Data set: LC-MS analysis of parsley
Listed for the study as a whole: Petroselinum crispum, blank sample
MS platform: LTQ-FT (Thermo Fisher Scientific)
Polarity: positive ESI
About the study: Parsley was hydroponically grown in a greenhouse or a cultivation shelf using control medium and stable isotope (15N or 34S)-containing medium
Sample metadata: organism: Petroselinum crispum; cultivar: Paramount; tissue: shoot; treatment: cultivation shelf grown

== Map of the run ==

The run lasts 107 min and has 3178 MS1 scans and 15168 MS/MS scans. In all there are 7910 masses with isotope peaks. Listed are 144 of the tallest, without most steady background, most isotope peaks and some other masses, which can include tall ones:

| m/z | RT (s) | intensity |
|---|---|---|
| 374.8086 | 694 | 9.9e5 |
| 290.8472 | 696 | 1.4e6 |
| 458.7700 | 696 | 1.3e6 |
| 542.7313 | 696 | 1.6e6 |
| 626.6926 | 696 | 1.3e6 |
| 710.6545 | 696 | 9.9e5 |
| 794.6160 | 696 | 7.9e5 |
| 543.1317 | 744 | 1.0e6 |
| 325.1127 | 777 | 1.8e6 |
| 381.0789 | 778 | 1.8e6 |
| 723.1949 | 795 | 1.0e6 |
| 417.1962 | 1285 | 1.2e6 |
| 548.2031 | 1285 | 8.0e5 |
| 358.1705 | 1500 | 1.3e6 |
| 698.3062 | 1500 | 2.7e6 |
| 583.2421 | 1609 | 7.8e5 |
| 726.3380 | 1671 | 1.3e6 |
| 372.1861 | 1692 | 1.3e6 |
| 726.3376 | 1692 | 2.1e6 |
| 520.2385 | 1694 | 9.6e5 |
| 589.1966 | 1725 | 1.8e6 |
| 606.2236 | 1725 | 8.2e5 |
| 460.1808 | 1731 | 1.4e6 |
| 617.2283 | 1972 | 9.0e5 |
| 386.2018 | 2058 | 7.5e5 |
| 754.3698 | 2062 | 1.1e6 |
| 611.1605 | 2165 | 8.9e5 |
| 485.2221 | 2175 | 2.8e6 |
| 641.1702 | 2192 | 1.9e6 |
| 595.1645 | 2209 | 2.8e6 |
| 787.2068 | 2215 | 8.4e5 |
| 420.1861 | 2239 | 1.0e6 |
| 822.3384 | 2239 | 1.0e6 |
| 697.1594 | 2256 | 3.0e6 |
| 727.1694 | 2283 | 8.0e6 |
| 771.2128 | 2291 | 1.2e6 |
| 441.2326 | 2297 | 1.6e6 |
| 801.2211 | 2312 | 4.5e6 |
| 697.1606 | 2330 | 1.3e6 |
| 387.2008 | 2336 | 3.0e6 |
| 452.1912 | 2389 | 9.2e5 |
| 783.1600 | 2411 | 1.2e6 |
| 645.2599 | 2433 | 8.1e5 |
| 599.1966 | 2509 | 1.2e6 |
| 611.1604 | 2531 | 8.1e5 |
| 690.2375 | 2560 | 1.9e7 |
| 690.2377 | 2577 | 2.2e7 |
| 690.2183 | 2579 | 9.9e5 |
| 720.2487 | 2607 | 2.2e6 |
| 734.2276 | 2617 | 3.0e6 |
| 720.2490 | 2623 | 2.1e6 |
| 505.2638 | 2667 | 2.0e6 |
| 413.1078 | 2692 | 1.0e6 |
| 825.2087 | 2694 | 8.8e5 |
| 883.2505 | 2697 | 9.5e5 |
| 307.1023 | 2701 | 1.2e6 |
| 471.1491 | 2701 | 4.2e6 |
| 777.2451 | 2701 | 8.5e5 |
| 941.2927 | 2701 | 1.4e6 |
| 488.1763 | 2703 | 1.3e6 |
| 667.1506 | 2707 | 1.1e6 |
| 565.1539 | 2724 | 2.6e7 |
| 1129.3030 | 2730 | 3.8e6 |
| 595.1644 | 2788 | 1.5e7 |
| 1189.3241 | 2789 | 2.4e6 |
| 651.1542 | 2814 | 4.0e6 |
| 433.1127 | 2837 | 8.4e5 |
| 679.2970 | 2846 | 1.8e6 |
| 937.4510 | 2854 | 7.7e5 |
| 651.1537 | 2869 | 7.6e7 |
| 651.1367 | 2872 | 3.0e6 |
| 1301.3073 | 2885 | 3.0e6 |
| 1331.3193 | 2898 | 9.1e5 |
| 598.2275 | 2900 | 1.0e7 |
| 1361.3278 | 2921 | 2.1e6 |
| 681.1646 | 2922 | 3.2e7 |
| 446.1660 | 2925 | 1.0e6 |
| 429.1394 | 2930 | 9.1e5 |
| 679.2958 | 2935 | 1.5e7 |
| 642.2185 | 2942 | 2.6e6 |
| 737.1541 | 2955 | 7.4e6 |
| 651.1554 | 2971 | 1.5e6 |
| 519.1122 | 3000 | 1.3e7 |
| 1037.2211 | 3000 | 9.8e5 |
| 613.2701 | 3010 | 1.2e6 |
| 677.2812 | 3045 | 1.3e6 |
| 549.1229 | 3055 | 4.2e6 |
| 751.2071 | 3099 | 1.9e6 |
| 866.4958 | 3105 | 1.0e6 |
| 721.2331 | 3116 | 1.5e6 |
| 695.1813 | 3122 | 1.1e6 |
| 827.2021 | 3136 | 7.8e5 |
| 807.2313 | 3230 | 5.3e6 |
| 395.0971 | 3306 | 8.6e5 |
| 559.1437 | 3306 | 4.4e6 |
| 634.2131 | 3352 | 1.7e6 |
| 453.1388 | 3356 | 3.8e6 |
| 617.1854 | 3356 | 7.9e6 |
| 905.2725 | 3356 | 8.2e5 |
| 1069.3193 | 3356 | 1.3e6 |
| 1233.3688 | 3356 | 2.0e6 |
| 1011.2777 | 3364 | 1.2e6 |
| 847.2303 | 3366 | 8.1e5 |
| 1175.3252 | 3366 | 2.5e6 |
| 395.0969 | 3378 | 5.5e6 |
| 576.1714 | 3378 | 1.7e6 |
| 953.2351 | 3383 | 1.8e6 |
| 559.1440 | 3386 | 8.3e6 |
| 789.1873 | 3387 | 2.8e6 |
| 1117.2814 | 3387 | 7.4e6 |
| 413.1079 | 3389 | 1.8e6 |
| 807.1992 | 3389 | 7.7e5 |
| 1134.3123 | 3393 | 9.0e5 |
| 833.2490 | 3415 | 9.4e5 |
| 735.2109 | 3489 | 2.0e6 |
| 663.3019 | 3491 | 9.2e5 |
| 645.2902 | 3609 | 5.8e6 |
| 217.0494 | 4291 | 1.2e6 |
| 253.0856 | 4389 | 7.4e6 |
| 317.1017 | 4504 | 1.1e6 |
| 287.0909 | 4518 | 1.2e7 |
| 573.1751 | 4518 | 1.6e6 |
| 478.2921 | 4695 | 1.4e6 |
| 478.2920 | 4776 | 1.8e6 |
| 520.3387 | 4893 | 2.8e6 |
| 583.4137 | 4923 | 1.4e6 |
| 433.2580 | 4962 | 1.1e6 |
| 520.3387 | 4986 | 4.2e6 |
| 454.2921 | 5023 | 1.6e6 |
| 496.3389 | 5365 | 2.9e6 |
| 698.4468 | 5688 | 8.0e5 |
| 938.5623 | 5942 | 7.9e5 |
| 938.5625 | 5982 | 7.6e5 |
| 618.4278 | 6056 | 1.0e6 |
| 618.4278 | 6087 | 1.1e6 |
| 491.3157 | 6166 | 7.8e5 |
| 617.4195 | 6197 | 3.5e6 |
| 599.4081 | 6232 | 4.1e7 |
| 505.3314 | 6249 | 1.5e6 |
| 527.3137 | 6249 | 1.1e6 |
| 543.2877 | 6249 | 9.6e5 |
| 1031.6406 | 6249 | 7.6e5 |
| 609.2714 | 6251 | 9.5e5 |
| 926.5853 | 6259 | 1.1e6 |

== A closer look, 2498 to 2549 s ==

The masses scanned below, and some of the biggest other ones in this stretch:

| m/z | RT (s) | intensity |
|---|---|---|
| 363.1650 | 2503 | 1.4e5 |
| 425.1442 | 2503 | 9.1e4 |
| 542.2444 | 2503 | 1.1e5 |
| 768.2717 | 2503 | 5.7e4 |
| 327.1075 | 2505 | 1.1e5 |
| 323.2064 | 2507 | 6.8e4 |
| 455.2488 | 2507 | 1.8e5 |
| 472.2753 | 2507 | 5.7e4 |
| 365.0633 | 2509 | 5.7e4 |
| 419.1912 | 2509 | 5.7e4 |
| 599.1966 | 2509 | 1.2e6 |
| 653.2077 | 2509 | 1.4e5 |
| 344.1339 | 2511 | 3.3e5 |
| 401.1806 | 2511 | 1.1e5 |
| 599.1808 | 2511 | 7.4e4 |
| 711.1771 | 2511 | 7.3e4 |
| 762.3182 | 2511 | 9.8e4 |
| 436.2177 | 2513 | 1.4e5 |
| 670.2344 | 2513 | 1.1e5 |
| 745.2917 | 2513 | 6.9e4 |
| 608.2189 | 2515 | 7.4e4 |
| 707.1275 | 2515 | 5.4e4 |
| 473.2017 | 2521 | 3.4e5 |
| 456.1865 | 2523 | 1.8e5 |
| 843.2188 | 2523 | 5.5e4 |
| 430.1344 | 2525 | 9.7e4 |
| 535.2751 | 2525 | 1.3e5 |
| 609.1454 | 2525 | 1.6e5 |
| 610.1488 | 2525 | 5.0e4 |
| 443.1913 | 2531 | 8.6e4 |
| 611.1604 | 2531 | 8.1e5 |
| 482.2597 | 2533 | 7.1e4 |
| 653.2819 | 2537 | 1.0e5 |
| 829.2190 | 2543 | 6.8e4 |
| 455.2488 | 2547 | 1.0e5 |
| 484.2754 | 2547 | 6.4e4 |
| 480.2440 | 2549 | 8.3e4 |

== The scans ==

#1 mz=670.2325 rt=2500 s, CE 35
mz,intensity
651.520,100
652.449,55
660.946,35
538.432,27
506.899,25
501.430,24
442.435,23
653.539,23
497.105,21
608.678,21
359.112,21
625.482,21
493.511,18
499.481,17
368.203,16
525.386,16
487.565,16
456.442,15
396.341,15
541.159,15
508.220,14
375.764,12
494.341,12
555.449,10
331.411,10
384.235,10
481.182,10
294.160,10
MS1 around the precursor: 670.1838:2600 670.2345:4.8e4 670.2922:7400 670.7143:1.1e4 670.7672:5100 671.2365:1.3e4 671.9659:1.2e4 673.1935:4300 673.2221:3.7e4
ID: Ion formula probably C30H40NO16+. This ion alone may not settle the call. Some main peaks are unassigned, so the spectrum may be mixed.

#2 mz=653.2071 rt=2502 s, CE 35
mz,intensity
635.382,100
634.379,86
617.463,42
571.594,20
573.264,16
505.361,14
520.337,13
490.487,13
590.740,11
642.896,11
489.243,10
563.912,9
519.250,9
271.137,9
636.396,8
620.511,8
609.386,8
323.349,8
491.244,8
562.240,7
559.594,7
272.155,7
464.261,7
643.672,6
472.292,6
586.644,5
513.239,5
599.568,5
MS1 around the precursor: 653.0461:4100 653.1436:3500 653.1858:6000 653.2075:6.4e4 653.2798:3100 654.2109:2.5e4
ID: Ion formula probably C30H37O16+. Some main peaks are unassigned, so the spectrum may be mixed.

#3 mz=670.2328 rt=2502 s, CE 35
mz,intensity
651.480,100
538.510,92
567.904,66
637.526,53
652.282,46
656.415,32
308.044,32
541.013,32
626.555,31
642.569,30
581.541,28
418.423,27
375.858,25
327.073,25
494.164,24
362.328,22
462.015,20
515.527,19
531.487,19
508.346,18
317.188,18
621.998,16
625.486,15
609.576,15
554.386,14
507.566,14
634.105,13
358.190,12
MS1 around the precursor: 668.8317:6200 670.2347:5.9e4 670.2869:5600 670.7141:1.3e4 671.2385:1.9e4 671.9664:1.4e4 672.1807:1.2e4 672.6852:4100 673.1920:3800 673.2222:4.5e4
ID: Ion formula probably C30H40NO16+. This ion alone may not settle the call. Some main peaks are unassigned, so the spectrum may be mixed.

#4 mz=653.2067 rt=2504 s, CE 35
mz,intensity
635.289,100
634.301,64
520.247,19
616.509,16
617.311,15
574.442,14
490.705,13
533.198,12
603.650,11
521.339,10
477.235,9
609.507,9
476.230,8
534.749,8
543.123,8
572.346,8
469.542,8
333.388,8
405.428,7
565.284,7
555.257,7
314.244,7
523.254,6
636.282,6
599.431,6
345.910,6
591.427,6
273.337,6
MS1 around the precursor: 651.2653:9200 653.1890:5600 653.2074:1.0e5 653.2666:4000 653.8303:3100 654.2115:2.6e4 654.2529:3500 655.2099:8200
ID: Ion formula probably C30H37O16+. A better scan would help confirm this. Some main peaks are unassigned, so the spectrum may be mixed.

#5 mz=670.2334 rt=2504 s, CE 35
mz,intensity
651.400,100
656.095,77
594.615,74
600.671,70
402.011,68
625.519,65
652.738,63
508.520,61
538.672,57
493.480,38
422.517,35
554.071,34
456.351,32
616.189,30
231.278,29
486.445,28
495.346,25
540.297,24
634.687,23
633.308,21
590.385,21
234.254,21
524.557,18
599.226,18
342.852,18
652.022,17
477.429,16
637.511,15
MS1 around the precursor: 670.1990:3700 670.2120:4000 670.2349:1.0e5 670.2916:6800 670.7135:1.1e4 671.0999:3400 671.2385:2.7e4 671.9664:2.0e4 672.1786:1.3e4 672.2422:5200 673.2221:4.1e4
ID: Ion formula probably C30H40NO16+. This ion alone may not settle the call. Some main peaks are unassigned, so the spectrum may be mixed.

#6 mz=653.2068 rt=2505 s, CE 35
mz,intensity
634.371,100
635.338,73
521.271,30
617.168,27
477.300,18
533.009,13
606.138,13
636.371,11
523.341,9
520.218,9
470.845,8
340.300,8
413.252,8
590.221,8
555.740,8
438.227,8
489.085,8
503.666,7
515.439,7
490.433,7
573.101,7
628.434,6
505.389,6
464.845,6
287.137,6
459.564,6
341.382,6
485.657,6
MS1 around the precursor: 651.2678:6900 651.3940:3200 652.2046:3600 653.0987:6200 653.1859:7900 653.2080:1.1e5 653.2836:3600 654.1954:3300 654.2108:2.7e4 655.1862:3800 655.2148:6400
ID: Ion formula probably C30H37O16+. A better scan would help confirm this. Some main peaks are unassigned, so the spectrum may be mixed.

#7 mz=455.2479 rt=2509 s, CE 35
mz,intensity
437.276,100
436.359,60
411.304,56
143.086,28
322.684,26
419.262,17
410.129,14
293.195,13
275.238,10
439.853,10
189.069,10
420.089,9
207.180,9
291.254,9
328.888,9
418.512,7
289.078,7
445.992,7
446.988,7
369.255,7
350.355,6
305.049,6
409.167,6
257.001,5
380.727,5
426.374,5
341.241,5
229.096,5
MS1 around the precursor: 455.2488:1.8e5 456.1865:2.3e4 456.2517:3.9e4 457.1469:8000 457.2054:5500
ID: Mass differences fit C6H10O5 to 293.195. By mass alone: 143.086 C11H11+.

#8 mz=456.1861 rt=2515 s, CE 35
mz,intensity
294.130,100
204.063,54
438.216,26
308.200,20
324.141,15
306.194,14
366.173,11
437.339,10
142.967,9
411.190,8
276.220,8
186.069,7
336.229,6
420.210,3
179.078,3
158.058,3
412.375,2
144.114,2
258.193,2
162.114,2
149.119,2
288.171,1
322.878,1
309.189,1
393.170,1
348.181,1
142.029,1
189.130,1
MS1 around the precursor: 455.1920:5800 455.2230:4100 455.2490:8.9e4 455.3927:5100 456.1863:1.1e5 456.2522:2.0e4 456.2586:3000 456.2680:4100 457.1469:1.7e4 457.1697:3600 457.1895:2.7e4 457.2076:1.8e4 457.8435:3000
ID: Ion formula probably C21H30NO10+. Confidence 0.50.

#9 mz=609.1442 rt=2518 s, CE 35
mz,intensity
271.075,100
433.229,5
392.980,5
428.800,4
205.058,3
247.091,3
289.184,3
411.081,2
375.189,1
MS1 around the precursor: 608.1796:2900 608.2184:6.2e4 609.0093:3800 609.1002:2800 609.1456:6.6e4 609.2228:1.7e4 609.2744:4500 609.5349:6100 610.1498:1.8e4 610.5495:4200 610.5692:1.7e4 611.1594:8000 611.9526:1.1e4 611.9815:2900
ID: Ion formula probably C27H29O16+. A better scan would help confirm this. Confidence 0.83.
Ranked candidates for C27H28O16 [M+H]+: O=C(O)C1OC(Oc2cc3oc(-c4ccccc4)cc(=O)c3c(O)c2OC2OC(CO)C(O)C(O)C2O)C(O)C(O)C1O (0.13); Apigenin 7-glucuronosyl-glucoside, O=C(O)C1OC(OCC2OC(Oc3cc(O)c4c(=O)cc(-c5ccc(O)cc5)oc4c3)C(O)C(O)C2O)C(O)C(O)C1O (0.07); O=C(OC1OC(CO)C(O)C(O)C1O)C1OC(Oc2cc(O)c3c(=O)cc(-c4ccc(O)cc4)oc3c2)C(O)C(O)C1O (0.03); none of these (0.77)

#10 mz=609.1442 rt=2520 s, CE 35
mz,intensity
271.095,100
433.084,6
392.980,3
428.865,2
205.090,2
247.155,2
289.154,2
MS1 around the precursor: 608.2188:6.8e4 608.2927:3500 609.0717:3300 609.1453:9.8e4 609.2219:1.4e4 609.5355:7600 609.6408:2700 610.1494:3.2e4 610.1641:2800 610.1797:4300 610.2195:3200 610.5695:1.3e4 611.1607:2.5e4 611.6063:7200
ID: Ion formula probably C27H29O16+. A better scan would help confirm this.

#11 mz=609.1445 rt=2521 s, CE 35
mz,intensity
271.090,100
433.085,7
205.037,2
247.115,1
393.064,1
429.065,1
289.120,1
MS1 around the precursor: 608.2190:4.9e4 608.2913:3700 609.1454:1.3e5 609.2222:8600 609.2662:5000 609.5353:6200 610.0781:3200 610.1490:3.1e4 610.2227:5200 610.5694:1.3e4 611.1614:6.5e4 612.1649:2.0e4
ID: Ion formula probably C27H29O16+. A better scan would help confirm this. Some main peaks are unassigned, so the spectrum may be mixed.

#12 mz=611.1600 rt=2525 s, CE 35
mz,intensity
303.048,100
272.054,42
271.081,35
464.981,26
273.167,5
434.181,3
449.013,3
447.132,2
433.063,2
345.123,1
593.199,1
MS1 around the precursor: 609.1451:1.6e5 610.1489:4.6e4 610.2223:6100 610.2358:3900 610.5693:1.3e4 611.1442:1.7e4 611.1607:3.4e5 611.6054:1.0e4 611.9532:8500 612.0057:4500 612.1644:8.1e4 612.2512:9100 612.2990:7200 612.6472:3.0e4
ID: Ion formula probably C27H31O16+. A better scan would help confirm this.

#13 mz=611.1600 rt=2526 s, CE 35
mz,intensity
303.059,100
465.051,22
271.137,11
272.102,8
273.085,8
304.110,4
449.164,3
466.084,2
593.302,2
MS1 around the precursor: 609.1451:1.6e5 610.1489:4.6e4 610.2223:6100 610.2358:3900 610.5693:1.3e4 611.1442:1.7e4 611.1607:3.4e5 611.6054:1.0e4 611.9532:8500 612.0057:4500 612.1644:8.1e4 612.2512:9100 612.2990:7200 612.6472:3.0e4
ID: Ion formula probably C27H31O16+. A better scan would help confirm this.

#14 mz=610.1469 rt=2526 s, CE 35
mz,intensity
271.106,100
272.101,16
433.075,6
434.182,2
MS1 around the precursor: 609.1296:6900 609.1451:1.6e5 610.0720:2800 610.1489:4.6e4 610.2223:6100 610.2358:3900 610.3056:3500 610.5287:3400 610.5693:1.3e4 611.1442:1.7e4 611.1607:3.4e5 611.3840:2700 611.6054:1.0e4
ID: Ion formula probably C27H29O16+. The selected precursor is its M+1 isotope peak.

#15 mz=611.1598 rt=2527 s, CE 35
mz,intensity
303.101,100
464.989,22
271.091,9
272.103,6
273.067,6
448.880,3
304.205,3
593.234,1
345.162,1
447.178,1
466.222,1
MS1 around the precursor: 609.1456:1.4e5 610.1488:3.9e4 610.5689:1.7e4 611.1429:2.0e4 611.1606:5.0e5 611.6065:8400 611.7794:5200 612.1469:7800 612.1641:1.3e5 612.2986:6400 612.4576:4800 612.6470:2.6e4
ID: Ion formula probably C27H31O16+. A better scan would help confirm this. Confidence 0.89.

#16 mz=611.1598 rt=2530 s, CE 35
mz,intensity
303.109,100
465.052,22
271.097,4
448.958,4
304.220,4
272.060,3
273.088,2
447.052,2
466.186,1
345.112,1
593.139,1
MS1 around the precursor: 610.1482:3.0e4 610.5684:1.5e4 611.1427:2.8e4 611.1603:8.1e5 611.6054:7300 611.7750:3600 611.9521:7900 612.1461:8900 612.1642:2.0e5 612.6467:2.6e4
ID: Ion formula probably C27H31O16+. A better scan would help confirm this. Confidence 0.89.

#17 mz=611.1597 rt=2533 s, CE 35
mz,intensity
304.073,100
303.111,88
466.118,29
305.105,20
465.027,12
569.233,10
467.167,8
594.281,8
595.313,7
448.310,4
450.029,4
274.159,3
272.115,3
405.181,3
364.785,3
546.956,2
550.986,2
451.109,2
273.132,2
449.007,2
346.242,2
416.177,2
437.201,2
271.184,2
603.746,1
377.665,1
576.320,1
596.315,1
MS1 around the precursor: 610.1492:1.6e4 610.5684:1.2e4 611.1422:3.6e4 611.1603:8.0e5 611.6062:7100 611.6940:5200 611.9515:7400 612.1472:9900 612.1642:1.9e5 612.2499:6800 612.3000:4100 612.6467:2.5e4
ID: The ion is C27H31O16+. A better scan would help confirm this.

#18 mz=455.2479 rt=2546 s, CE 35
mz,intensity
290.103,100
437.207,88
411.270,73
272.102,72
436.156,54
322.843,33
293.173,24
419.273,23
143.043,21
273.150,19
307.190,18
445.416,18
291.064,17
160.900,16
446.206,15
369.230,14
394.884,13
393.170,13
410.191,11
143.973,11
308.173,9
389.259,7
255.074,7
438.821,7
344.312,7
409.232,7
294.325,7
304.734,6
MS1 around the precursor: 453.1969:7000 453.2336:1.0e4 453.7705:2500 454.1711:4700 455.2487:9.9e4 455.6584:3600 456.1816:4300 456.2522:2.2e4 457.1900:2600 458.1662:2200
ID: Mass differences fit HCl to 419.273, C2H7N to 410.191.

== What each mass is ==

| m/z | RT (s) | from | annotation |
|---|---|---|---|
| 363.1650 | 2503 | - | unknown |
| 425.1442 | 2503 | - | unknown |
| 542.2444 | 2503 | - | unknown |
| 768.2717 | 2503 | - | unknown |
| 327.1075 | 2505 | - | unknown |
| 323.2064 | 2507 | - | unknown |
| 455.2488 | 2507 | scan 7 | unknown |
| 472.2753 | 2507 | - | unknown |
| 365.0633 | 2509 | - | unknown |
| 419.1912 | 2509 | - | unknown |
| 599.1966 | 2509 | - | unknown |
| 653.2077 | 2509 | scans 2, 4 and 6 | tentatively C30H37O16+ (the spectrum may be mixed) |
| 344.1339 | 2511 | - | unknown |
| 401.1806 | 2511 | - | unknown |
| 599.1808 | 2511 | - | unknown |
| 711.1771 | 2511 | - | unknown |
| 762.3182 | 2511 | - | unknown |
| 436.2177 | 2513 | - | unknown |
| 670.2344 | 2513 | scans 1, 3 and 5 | tentatively C30H40NO16+ (the spectrum may be mixed) |
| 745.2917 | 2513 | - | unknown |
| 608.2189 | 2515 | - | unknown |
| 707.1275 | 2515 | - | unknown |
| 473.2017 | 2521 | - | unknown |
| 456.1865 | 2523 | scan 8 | tentatively C21H30NO10+ |
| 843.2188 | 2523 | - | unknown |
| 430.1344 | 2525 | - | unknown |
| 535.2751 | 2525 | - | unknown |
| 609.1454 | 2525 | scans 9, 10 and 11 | tentatively C27H29O16+ |
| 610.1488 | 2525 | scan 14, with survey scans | probably an isotope peak of 609.1454 |
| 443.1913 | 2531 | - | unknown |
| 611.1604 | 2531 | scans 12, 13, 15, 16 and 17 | tentatively C27H31O16+ |
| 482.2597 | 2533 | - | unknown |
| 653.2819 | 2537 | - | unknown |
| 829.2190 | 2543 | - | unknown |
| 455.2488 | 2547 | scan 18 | unknown |
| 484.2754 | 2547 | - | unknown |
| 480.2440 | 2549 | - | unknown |